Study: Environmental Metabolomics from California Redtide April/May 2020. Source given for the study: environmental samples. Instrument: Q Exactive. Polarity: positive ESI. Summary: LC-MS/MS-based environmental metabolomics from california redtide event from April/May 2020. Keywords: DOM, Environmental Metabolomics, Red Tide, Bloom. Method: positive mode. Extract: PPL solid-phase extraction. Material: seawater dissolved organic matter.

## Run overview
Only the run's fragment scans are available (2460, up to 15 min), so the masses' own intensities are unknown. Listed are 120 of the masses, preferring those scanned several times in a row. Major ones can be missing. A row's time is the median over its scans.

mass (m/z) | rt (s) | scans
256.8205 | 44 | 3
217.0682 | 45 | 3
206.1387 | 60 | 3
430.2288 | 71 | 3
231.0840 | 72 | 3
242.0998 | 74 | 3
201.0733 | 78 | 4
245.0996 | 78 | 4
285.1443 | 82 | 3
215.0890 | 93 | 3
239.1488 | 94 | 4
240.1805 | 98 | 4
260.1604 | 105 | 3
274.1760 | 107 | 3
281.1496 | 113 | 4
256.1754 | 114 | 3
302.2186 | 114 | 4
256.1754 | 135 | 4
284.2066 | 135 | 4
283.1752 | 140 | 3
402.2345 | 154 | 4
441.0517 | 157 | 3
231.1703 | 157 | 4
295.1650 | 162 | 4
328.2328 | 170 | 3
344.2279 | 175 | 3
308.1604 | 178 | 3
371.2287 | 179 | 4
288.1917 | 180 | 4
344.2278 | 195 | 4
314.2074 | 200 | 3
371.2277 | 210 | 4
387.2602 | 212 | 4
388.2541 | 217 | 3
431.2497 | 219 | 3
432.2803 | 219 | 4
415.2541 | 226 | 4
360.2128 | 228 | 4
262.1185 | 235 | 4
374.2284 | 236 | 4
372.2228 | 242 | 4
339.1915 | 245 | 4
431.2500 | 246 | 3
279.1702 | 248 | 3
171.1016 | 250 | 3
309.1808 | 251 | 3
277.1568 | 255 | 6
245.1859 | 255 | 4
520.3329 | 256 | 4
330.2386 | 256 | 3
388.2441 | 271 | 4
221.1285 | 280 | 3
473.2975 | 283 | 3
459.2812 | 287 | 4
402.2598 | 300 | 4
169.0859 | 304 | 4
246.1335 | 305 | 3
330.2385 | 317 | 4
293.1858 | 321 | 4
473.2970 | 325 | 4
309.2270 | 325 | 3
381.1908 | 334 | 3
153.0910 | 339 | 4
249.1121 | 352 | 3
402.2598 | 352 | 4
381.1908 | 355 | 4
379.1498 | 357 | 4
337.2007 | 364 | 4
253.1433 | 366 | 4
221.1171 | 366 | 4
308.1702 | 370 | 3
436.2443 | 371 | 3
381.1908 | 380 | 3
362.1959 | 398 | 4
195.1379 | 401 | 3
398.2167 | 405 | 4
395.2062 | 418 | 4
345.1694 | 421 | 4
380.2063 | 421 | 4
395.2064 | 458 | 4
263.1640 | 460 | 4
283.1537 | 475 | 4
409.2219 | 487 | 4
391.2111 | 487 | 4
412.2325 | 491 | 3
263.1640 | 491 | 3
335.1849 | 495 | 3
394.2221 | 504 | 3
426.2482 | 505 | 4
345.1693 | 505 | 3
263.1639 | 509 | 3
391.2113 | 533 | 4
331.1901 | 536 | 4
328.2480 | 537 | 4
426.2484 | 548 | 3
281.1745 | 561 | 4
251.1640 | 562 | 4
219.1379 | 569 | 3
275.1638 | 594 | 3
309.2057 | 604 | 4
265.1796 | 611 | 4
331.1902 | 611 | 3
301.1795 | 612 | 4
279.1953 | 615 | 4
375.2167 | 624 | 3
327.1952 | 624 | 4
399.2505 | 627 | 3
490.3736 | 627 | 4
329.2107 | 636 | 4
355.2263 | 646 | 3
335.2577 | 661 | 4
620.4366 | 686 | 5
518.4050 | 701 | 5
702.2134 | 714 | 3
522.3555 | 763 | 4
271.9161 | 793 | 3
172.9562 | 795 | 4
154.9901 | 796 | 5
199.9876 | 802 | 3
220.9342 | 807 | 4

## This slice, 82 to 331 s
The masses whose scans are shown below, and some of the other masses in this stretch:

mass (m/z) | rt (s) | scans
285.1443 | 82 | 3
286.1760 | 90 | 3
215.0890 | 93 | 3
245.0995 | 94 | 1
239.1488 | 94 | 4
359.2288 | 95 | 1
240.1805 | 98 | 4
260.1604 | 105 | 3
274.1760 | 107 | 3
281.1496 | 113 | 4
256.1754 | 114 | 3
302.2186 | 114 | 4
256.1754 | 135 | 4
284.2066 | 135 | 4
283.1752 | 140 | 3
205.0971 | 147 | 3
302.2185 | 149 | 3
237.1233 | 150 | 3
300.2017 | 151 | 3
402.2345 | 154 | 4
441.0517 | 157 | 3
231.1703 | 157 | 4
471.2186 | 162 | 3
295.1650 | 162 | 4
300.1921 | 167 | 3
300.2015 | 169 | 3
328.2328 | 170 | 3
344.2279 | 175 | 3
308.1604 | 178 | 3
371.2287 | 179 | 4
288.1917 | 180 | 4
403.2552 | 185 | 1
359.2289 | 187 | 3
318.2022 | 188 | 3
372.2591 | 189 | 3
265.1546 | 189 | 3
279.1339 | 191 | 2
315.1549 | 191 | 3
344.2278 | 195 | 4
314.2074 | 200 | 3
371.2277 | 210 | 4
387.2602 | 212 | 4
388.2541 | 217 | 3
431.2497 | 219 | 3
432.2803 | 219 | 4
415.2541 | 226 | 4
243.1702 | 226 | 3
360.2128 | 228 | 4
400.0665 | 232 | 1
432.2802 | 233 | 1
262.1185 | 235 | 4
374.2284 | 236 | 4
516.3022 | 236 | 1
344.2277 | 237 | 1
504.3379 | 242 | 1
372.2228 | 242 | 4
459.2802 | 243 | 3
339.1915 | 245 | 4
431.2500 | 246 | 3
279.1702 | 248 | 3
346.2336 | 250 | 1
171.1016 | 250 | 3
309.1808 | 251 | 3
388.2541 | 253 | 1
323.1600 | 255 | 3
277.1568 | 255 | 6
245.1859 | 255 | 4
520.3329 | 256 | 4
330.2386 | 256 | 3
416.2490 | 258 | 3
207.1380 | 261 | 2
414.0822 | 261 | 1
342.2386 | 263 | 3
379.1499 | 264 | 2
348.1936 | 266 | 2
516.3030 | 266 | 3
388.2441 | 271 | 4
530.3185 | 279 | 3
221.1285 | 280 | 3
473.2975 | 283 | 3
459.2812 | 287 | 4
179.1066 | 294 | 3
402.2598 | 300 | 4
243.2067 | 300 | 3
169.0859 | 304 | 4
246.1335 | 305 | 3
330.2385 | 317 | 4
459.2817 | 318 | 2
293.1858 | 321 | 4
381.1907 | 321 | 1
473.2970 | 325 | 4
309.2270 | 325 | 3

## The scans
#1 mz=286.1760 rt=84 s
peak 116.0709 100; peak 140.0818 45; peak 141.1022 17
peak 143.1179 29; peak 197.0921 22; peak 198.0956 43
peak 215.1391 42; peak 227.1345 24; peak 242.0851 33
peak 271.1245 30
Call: C13H24N3O4+; most likely C13H23N3O4 as [M+H]+. No structure assigned. Estimated probability 0.95.
Peak formulas, by exact mass: 215.1391 = C10H19N2O3+ | 197.0921 = C9H13N2O3+ | 143.1179 = C7H15N2O+ | 141.1022 = C7H13N2O+ | 140.0818 = C6H10N3O+ | 116.0709 = C5H10NO2+

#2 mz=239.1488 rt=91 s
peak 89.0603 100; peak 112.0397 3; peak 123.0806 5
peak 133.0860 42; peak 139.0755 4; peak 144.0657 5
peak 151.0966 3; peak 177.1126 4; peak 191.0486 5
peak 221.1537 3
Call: [M+H]+ of C10H22O6, probably pentaethylene glycol, OCCOCCOCCOCCOCCO. Estimated probability 0.87. Likely class: Organooxygen compounds.
Peak formulas, by exact mass: 139.0755 = C8H11O2+ | 123.0806 = C8H11O+ | 89.0603 = C4H9O2+
Ranked candidates for C10H22O6 [M+H]+: 0.87 pentaethylene glycol, OCCOCCOCCOCCOCCO | 0.13 not listed

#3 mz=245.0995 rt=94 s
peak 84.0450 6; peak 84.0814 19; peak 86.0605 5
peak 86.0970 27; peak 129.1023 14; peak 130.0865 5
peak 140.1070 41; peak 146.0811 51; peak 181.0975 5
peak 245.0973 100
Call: Fragments with one fitting formula: 140.1070 C8H14NO+, 129.1023 C6H13N2O+, 86.0970 C5H12N+, 86.0605 C4H8NO+. Commonly read as 86.0970 (leucine or isoleucine immonium), though other structures fit.

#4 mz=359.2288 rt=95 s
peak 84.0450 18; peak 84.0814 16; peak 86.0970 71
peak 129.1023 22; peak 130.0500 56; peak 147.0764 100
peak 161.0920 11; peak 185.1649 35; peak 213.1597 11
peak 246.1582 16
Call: Fragments with one fitting formula: 161.0920 C6H13N2O3+, 147.0764 C5H11N2O3+, 130.0500 C5H8NO3+, 129.1023 C6H13N2O+.

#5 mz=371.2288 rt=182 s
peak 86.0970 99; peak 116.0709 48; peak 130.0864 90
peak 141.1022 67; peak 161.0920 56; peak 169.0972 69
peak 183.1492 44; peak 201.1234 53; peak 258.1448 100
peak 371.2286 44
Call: C17H31N4O5+; most likely C17H30N4O5 as [M+H]+. No structure assigned. Estimated probability 0.87.
Peak formulas, by exact mass: 371.2286 = C17H31N4O5+ (precursor) | 258.1448 = C11H20N3O4+ | 201.1234 = C9H17N2O3+ | 183.1492 = C10H19N2O+ | 169.0972 = C8H13N2O2+ | 161.0920 = C6H13N2O3+ | 141.1022 = C7H13N2O+ | 130.0864 = C6H12NO2+ | 116.0709 = C5H10NO2+ | 86.0970 = C5H12N+

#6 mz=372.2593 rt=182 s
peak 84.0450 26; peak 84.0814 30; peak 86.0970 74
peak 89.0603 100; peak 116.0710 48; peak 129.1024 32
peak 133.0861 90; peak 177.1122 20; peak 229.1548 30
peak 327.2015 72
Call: Ion formula C16H38NO8+; adduct and structure open. Estimated probability 0.94. Likely class: Organooxygen compounds. A better scan would help confirm this.
Peak formulas, by exact mass: 327.2015 = C14H31O8+ | 177.1122 = C8H17O4+ | 89.0603 = C4H9O2+

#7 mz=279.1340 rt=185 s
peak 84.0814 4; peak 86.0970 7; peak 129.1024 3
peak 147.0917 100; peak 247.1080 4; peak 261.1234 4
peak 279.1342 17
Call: [M+H]+ of C14H18N2O4, probably alpha-ribazole, Cc1cc2ncn(C3OC(CO)C(O)C3O)c2cc1C. Estimated probability 0.79. Likely class: Nucleoside and nucleotide analogues.
Peak formulas, by exact mass: 279.1342 = C14H19N2O4+ (precursor) | 147.0917 = C9H11N2+ | 86.0970 = C5H12N+
Ranked candidates for C14H18N2O4 [M+H]+: 0.79 alpha-ribazole, Cc1cc2ncn(C3OC(CO)C(O)C3O)c2cc1C | 0.21 not listed

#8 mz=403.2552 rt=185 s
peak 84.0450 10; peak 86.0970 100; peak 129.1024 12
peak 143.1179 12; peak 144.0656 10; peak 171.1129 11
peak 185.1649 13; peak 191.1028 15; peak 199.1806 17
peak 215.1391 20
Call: C18H35N4O6+; most likely C18H34N4O6 as [M+H]+. No structure assigned. Estimated probability 0.82.
Peak formulas, by exact mass: 215.1391 = C10H19N2O3+ | 199.1806 = C11H23N2O+ | 191.1028 = C7H15N2O4+ | 185.1649 = C10H21N2O+ | 171.1129 = C8H15N2O2+ | 144.0656 = C6H10NO3+ | 143.1179 = C7H15N2O+ | 129.1024 = C6H13N2O+ | 86.0970 = C5H12N+ | 84.0450 = C4H6NO+

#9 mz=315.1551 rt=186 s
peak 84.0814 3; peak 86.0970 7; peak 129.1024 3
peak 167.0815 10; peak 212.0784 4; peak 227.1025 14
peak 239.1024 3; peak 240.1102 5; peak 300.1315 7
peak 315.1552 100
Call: Best ion formula, uncertain: C14H23N2O6+. Estimated probability 0.58.
Peak formulas, by exact mass: 315.1552 = C14H23N2O6+ (precursor) | 300.1315 = C13H20N2O6+• | 240.1102 = C11H16N2O4+• | 239.1024 = C11H15N2O4+ | 227.1025 = C10H15N2O4+ | 212.0784 = C9H12N2O4+• | 167.0815 = C8H11N2O2+ | 129.1024 = C6H13N2O+ | 86.0970 = C5H12N+ | 84.0814 = C5H10N+

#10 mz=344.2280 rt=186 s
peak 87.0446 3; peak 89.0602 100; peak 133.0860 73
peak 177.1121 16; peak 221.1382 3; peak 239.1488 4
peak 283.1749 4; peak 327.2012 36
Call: [M+NH4]+ of C14H30O8, probably heptaethylene glycol, OCCOCCOCCOCCOCCOCCOCCO. Estimated probability 0.86. Likely class: Organooxygen compounds.
Peak formulas, by exact mass: 327.2012 = C14H31O8+ | 177.1121 = C8H17O4+ | 89.0602 = C4H9O2+
Ranked candidates for C14H30O8 [M+NH4]+: 0.86 heptaethylene glycol, OCCOCCOCCOCCOCCOCCOCCO | 0.14 not listed

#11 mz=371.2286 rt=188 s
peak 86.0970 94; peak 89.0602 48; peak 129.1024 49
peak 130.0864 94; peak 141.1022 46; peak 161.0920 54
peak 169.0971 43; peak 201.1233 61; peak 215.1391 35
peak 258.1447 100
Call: Best ion formula, uncertain: C17H31N4O5+. Estimated probability 0.59.
Peak formulas, by exact mass: 258.1447 = C11H20N3O4+ | 215.1391 = C10H19N2O3+ | 201.1233 = C9H17N2O3+ | 169.0971 = C8H13N2O2+ | 161.0920 = C6H13N2O3+ | 141.1022 = C7H13N2O+ | 130.0864 = C6H12NO2+ | 129.1024 = C6H13N2O+ | 86.0970 = C5H12N+

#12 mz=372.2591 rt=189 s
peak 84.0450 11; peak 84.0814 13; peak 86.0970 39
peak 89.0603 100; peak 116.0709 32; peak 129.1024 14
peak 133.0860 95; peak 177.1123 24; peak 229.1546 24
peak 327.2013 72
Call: Best ion formula, uncertain: C16H38NO8+. Estimated probability 0.87. Likely class: Organooxygen compounds.
Peak formulas, by exact mass: 327.2013 = C14H31O8+ | 177.1123 = C8H17O4+ | 89.0603 = C4H9O2+

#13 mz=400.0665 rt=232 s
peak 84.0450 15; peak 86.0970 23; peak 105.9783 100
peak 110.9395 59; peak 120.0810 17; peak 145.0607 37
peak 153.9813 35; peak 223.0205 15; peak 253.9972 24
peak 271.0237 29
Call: C12H22N3O6S3+; most likely C12H21N3O6S3 as [M+H]+. No structure assigned. Estimated probability 0.78.
Peak formulas, by exact mass: 271.0237 = C7H15N2O3S3+ | 253.9972 = C7H12NO3S3+ | 223.0205 = C6H11N2O3S2+ | 153.9813 = C2H4NO5S+ | 145.0607 = C5H9N2O3+ | 120.0810 = C8H10N+ | 105.9783 = C2H4NS2+ | 86.0970 = C5H12N+ | 84.0450 = C4H6NO+

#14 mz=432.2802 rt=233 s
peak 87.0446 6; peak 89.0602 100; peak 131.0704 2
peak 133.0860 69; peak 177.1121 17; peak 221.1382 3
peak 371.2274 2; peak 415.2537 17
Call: [M+NH4]+ of C18H38O10; best candidate, uncertain: Nonaethylene glycol, OCCOCCOCCOCCOCCOCCOCCOCCOCCO. Estimated probability 0.56. Likely class: Organooxygen compounds.
Peak formulas, by exact mass: 415.2537 = C18H39O10+ | 177.1121 = C8H17O4+ | 89.0602 = C4H9O2+ | 87.0446 = C4H7O2+
Ranked candidates for C18H38O10 [M+NH4]+: 0.56 Nonaethylene glycol, OCCOCCOCCOCCOCCOCCOCCOCCOCCO | 0.44 not listed

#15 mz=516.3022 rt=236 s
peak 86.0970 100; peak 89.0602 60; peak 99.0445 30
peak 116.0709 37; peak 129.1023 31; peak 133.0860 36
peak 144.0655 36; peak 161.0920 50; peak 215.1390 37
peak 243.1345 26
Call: C23H42N5O8+; most likely C23H41N5O8 as [M+H]+. No structure assigned. A better scan would help confirm this. Estimated probability 0.90.
Peak formulas, by exact mass: 243.1345 = C11H19N2O4+ | 215.1390 = C10H19N2O3+ | 161.0920 = C6H13N2O3+ | 144.0655 = C6H10NO3+ | 129.1023 = C6H13N2O+ | 116.0709 = C5H10NO2+ | 99.0445 = C5H7O2+ | 89.0602 = C4H9O2+ | 86.0970 = C5H12N+

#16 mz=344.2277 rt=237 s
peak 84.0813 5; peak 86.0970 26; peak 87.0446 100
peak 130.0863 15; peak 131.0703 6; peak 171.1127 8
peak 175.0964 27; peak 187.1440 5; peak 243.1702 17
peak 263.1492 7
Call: Best ion formula, uncertain: C14H34NO8+. Another ion of the same compound would help confirm this. Estimated probability 0.81.
Peak formulas, by exact mass: 263.1492 = C12H23O6+ | 175.0964 = C8H15O4+ | 131.0703 = C6H11O3+ | 130.0863 = C6H12NO2+ | 87.0446 = C4H7O2+ | 86.0970 = C5H12N+ | 84.0813 = C5H10N+

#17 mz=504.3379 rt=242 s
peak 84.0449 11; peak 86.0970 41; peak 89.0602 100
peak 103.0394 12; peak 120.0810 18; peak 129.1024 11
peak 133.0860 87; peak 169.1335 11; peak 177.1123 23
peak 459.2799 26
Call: Best ion formula, uncertain: C22H50NO11+. Estimated probability 0.70.
Peak formulas, by exact mass: 459.2799 = C20H43O11+ | 177.1123 = C8H17O4+ | 103.0394 = C4H7O3+ | 89.0602 = C4H9O2+

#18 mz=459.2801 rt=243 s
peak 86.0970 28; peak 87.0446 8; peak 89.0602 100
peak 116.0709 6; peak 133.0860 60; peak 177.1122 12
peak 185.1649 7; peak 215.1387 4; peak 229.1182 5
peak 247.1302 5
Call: Fragments with one fitting formula: 116.0709 C5H10NO2+, 89.0602 C4H9O2+. Commonly read as 89.0602 (polyethylene glycol unit), though other structures fit.

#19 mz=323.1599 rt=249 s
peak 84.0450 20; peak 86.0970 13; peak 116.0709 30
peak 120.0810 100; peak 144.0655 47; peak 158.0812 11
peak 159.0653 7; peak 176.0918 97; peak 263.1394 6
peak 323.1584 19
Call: Likely COC(=O)CCC(NC(=O)C(N)Cc1ccccc1)C(=O)OC or a close isomer (C16H22N2O5, [M+H]+). Estimated probability 0.72. Likely class: Carboxylic acids and derivatives.
Peak formulas, by exact mass: 323.1584 = C16H23N2O5+ (precursor) | 263.1394 = C14H19N2O3+ | 176.0918 = C7H14NO4+ | 159.0653 = C7H11O4+ | 158.0812 = C7H12NO3+ | 144.0655 = C6H10NO3+ | 120.0810 = C8H10N+ | 116.0709 = C5H10NO2+ | 86.0970 = C5H12N+ | 84.0450 = C4H6NO+

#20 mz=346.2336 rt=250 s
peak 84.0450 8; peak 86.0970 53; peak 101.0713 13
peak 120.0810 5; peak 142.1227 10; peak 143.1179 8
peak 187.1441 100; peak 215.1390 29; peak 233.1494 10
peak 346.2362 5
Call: [M+H]+ of C16H31N3O5; a weak lead is Thr-Ile-Leu, CCC(C)C(NC(=O)C(N)C(C)O)C(=O)NC(CC(C)C)C(=O)O or something close to it. Estimated probability 0.51. Likely class: Polypeptides.
Peak formulas, by exact mass: 346.2362 = C16H32N3O5+ (precursor) | 233.1494 = C10H21N2O4+ | 215.1390 = C10H19N2O3+ | 187.1441 = C9H19N2O2+ | 143.1179 = C7H15N2O+ | 142.1227 = C8H16NO+ | 120.0810 = C8H10N+ | 101.0713 = C4H9N2O+ | 86.0970 = C5H12N+ | 84.0450 = C4H6NO+
Ranked candidates for C16H31N3O5 [M+H]+: 0.08 Thr-Ile-Leu, CCC(C)C(NC(=O)C(N)C(C)O)C(=O)NC(CC(C)C)C(=O)O | 0.05 Thr-Ile-Ile, CCC(C)C(NC(=O)C(NC(=O)C(N)C(C)O)C(C)CC)C(=O)O | 0.05 Thr-Leu-Leu, CC(C)CC(NC(=O)C(CC(C)C)NC(=O)C(N)C(C)O)C(=O)O | 0.04 Thr-Leu-Ile, CCC(C)C(NC(=O)C(CC(C)C)NC(=O)C(N)C(C)O)C(=O)O | 0.78 not listed

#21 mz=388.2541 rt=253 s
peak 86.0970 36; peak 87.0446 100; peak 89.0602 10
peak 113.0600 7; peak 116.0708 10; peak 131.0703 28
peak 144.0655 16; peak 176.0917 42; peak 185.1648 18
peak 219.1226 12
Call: Ion formula C16H38NO9+; adduct and structure open. Estimated probability 0.94. Likely class: Organooxygen compounds. A better scan would help confirm this.
Peak formulas, by exact mass: 176.0917 = C7H14NO4+ | 131.0703 = C6H11O3+ | 113.0600 = C6H9O2+ | 89.0602 = C4H9O2+ | 87.0446 = C4H7O2+

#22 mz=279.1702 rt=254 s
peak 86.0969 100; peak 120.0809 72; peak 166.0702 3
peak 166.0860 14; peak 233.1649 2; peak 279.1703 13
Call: [M+H]+ of C15H22N2O3; a weak lead is H-Leu-Phe-OH, CC(C)CC(N)C(=O)NC(Cc1ccccc1)C(=O)O or something close to it. Estimated probability 0.53. Likely class: Carboxylic acids and derivatives.
Peak formulas, by exact mass: 279.1703 = C15H23N2O3+ (precursor) | 166.0860 = C9H12NO2+ | 120.0809 = C8H10N+ | 86.0969 = C5H12N+

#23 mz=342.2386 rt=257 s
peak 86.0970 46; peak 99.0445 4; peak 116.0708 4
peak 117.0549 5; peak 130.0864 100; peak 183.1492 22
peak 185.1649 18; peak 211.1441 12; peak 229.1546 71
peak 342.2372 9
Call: [M+H]+ of C17H31N3O4; a weak lead is Leu-Ile-Pro, CCC(C)C(NC(=O)C(N)CC(C)C)C(=O)N1CCCC1C(=O)O or something close to it. Estimated probability 0.51. Likely class: Carboxylic acids and derivatives.
Peak formulas, by exact mass: 342.2372 = C17H32N3O4+ (precursor) | 229.1546 = C11H21N2O3+ | 211.1441 = C11H19N2O2+ | 185.1649 = C10H21N2O+ | 183.1492 = C10H19N2O+ | 130.0864 = C6H12NO2+ | 117.0549 = C5H9O3+ | 116.0708 = C5H10NO2+ | 99.0445 = C5H7O2+ | 86.0970 = C5H12N+

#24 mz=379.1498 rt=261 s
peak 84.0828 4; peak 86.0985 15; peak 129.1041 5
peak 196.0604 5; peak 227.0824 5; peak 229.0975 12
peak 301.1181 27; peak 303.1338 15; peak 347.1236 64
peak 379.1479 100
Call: Precursor loses CH4O to 347.1236. Candidate ion formulas, none certain: C18H23N2O7+, score 0.46.

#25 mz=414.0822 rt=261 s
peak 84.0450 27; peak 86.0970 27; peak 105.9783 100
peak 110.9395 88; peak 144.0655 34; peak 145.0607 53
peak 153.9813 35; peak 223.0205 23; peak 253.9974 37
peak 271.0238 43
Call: C13H24N3O6S3+; most likely C13H23N3O6S3 as [M+H]+. No structure assigned. Estimated probability 0.79.
Peak formulas, by exact mass: 271.0238 = C7H15N2O3S3+ | 253.9974 = C7H12NO3S3+ | 223.0205 = C6H11N2O3S2+ | 153.9813 = C2H4NO5S+ | 145.0607 = C5H9N2O3+ | 144.0655 = C6H10NO3+ | 105.9783 = C2H4NS2+ | 86.0970 = C5H12N+ | 84.0450 = C4H6NO+
Ranked candidates for C13H23N3O6S3 [M+H]+: 0.14 COC(=O)CNC(=O)C(CSSSC)NC(=O)CCC(N)C(=O)OC (in silico) | 0.86 not listed

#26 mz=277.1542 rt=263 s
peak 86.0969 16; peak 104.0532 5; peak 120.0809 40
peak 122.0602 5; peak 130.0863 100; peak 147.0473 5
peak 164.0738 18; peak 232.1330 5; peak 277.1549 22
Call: C15H21N2O3+; most likely C15H20N2O3 as [M+H]+. No structure assigned. Estimated probability 0.81.
Peak formulas, by exact mass: 277.1549 = C15H21N2O3+ (precursor) | 232.1330 = C14H18NO2+ | 130.0863 = C6H12NO2+ | 122.0602 = C7H8NO+ | 120.0809 = C8H10N+ | 86.0969 = C5H12N+

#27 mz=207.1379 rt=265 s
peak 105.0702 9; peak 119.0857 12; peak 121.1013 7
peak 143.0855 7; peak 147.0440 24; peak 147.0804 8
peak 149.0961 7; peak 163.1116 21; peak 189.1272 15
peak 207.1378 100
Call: Ion formula C13H19O2+; adduct and structure open. Estimated probability 1.00.
Peak formulas, by exact mass: 207.1378 = C13H19O2+ (precursor) | 189.1272 = C13H17O+ | 163.1116 = C11H15O+ | 149.0961 = C10H13O+ | 147.0804 = C10H11O+ | 143.0855 = C11H11+ | 119.0857 = C9H11+ | 105.0702 = C8H9+

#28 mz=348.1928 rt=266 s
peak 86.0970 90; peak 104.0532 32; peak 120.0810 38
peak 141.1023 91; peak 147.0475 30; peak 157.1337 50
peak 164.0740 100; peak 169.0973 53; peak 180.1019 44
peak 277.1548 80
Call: Best ion formula, uncertain: C18H26N3O4+. A better scan would help confirm this. Estimated probability 0.65.
Peak formulas, by exact mass: 277.1548 = C15H21N2O3+ | 180.1019 = C10H14NO2+ | 169.0973 = C8H13N2O2+ | 157.1337 = C8H17N2O+ | 141.1023 = C7H13N2O+ | 120.0810 = C8H10N+ | 86.0970 = C5H12N+

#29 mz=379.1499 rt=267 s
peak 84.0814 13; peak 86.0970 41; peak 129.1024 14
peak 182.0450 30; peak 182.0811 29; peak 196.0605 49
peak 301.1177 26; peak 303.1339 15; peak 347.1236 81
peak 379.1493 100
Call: Best ion formula, uncertain: C18H23N2O7+. Estimated probability 0.56.
Peak formulas, by exact mass: 379.1493 = C18H23N2O7+ (precursor) | 347.1236 = C17H19N2O6+ | 303.1339 = C16H19N2O4+ | 301.1177 = C16H17N2O4+ | 196.0605 = C9H10NO4+ | 182.0811 = C9H12NO3+ | 182.0450 = C8H8NO4+ | 129.1024 = C6H13N2O+ | 86.0970 = C5H12N+ | 84.0814 = C5H10N+

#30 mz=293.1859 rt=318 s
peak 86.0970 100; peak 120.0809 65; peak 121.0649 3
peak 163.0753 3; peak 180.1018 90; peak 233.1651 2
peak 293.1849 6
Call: Likely COC(=O)C(Cc1ccccc1)NC(=O)C(N)CC(C)C or a close isomer (C16H24N2O3, [M+H]+). Estimated probability 0.70. Likely class: Carboxylic acids and derivatives.
Peak formulas, by exact mass: 293.1849 = C16H25N2O3+ (precursor) | 180.1018 = C10H14NO2+ | 120.0809 = C8H10N+ | 86.0970 = C5H12N+

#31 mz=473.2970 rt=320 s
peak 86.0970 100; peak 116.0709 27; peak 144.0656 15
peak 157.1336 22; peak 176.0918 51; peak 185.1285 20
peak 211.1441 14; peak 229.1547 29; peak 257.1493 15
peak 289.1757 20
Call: C22H41N4O7+; most likely C22H40N4O7 as [M+H]+. No structure assigned. A better scan would help confirm this. Estimated probability 0.90.
Peak formulas, by exact mass: 289.1757 = C13H25N2O5+ | 257.1493 = C12H21N2O4+ | 229.1547 = C11H21N2O3+ | 211.1441 = C11H19N2O2+ | 185.1285 = C9H17N2O2+ | 176.0918 = C7H14NO4+ | 157.1336 = C8H17N2O+ | 144.0656 = C6H10NO3+ | 116.0709 = C5H10NO2+ | 86.0970 = C5H12N+

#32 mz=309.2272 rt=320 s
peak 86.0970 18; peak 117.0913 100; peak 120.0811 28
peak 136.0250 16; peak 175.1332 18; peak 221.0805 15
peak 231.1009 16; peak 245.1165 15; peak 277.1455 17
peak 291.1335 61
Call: Fragments with one fitting formula: 120.0811 C8H10N+, 117.0913 C6H13O2+, 86.0970 C5H12N+. Commonly read as 120.0811 (phenylalanine immonium), 86.0970 (leucine or isoleucine immonium), though other structures fit.

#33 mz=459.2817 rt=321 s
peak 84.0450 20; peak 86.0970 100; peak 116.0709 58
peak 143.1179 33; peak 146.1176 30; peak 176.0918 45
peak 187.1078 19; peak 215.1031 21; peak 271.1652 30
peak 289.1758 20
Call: Best ion formula, uncertain: C21H39N4O7+. Estimated probability 0.55.
Peak formulas, by exact mass: 289.1758 = C13H25N2O5+ | 271.1652 = C13H23N2O4+ | 215.1031 = C9H15N2O4+ | 187.1078 = C8H15N2O3+ | 176.0918 = C7H14NO4+ | 146.1176 = C7H16NO2+ | 143.1179 = C7H15N2O+ | 116.0709 = C5H10NO2+ | 86.0970 = C5H12N+ | 84.0450 = C4H6NO+

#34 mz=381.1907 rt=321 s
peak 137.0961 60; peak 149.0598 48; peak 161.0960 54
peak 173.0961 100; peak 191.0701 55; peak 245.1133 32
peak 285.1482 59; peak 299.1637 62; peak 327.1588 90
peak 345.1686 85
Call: Precursor loses 3 H2O to 327.1588. Fragments with one fitting formula: 137.0961 C9H13O+.

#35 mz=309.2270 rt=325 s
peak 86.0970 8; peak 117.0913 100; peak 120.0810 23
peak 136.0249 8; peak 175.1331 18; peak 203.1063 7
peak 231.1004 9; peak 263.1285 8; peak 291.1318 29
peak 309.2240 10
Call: Candidate ion formulas, none certain: C15H33O6+, score 0.57. Top candidate: [M+H]+ of C15H32O6. Under C15H33O6+: assigned ions: 175.1331 C9H19O3+, 117.0913 C6H13O2+.

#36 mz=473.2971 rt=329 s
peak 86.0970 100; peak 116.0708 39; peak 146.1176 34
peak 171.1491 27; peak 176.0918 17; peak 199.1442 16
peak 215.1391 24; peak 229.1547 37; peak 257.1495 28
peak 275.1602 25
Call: C22H41N4O7+; most likely C22H40N4O7 as [M+H]+. No structure assigned. A better scan would help confirm this. Estimated probability 0.87.
Peak formulas, by exact mass: 275.1602 = C12H23N2O5+ | 257.1495 = C12H21N2O4+ | 229.1547 = C11H21N2O3+ | 215.1391 = C10H19N2O3+ | 199.1442 = C10H19N2O2+ | 176.0918 = C7H14NO4+ | 171.1491 = C9H19N2O+ | 146.1176 = C7H16NO2+ | 116.0708 = C5H10NO2+ | 86.0970 = C5H12N+

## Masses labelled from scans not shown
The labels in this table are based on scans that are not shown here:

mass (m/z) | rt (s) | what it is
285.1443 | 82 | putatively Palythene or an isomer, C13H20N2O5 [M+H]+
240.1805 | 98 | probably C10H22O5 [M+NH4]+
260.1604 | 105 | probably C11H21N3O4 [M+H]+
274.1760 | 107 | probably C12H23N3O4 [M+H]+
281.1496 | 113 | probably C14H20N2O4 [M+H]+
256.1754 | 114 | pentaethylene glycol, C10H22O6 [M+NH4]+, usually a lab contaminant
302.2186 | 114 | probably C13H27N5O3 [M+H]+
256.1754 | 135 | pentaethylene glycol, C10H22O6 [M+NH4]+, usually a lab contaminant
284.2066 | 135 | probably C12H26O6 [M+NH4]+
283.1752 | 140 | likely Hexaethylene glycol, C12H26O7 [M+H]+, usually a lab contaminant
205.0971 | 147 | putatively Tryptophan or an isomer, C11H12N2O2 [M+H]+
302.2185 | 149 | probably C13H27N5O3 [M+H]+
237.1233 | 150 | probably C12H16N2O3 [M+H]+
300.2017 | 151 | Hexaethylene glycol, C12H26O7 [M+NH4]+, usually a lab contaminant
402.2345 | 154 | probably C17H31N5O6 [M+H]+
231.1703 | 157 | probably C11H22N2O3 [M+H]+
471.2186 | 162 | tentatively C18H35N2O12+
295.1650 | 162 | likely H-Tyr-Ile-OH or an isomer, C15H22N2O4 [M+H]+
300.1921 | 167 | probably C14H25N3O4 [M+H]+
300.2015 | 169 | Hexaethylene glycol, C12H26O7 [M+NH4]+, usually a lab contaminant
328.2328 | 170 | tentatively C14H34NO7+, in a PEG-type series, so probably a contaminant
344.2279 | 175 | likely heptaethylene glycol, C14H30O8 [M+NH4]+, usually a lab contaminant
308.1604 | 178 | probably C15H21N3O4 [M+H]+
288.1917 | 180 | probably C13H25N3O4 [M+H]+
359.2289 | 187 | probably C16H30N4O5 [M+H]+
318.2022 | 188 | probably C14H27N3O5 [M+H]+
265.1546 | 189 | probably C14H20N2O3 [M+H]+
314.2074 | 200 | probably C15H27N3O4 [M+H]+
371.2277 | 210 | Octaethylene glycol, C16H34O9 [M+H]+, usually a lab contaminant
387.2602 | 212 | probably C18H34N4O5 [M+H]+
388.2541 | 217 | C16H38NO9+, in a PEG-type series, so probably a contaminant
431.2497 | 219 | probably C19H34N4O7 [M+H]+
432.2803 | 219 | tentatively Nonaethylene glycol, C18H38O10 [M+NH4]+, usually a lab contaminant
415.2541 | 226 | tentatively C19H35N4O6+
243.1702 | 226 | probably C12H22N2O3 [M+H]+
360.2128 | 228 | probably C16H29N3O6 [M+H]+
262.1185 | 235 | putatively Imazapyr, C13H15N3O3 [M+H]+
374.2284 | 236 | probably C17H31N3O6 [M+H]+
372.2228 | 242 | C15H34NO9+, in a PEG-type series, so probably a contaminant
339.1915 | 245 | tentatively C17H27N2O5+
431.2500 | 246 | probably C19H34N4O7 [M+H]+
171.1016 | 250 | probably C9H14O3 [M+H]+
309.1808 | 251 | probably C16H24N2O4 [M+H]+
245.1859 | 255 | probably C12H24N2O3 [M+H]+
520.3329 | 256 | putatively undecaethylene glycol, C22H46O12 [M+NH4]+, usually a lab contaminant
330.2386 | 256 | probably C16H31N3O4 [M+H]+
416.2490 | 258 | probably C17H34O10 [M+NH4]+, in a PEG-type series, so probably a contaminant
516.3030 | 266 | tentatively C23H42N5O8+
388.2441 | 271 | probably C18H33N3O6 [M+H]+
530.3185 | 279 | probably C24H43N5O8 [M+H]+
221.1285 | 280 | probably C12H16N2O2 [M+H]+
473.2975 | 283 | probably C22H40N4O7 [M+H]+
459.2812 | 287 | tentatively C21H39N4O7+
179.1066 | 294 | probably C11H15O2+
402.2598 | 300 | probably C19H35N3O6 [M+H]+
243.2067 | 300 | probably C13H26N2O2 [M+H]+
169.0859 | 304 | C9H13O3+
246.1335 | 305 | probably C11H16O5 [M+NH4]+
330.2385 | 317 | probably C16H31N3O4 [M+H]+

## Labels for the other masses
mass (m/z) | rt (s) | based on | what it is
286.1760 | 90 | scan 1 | probably C13H23N3O4 [M+H]+
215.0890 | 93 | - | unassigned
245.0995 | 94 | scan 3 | unassigned
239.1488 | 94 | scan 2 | likely pentaethylene glycol, C10H22O6 [M+H]+, usually a lab contaminant
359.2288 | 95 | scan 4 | unassigned
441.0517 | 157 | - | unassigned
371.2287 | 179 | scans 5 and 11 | probably C17H30N4O5 [M+H]+
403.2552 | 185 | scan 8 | probably C18H34N4O6 [M+H]+
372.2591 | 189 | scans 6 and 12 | probably C16H38NO8+, in a PEG-type series, so probably a contaminant
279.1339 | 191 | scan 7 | likely alpha-ribazole, C14H18N2O4 [M+H]+
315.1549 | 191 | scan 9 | tentatively C14H23N2O6+
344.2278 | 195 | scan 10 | likely heptaethylene glycol, C14H30O8 [M+NH4]+, usually a lab contaminant
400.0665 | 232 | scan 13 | probably C12H21N3O6S3 [M+H]+
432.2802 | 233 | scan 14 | tentatively Nonaethylene glycol, C18H38O10 [M+NH4]+, usually a lab contaminant
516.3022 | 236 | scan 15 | probably C23H41N5O8 [M+H]+
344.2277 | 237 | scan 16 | tentatively C14H34NO8+, in a PEG-type series, so probably a contaminant
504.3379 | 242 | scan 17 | tentatively C22H50NO11+, in a PEG-type series, so probably a contaminant
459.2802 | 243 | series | likely a PEG-type polymer or detergent, in a series with steps of C2H4O
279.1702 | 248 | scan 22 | tentatively H-Leu-Phe-OH or an isomer, C15H22N2O3 [M+H]+
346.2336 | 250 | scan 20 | tentatively Thr-Ile-Leu or an isomer, C16H31N3O5 [M+H]+
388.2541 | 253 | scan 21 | probably C16H38NO9+, in a PEG-type series, so probably a contaminant
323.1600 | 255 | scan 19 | likely COC(=O)CCC(NC(=O)C(N)Cc1ccccc1)C(=O)OC or an isomer, C16H22N2O5 [M+H]+
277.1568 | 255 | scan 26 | probably C15H20N2O3 [M+H]+
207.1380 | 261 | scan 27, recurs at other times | C13H19O2+ (perhaps background, or a peak's tail)
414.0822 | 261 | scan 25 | probably C13H23N3O6S3 [M+H]+
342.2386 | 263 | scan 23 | tentatively Leu-Ile-Pro or an isomer, C17H31N3O4 [M+H]+
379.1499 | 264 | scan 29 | tentatively C18H23N2O7+
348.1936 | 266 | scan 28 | tentatively C18H26N3O4+
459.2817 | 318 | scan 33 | tentatively C21H39N4O7+
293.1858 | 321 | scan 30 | likely COC(=O)C(Cc1ccccc1)NC(=O)C(N)CC(C)C or an isomer, C16H24N2O3 [M+H]+
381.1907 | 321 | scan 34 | unassigned
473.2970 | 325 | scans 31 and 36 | probably C22H40N4O7 [M+H]+
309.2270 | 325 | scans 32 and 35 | unassigned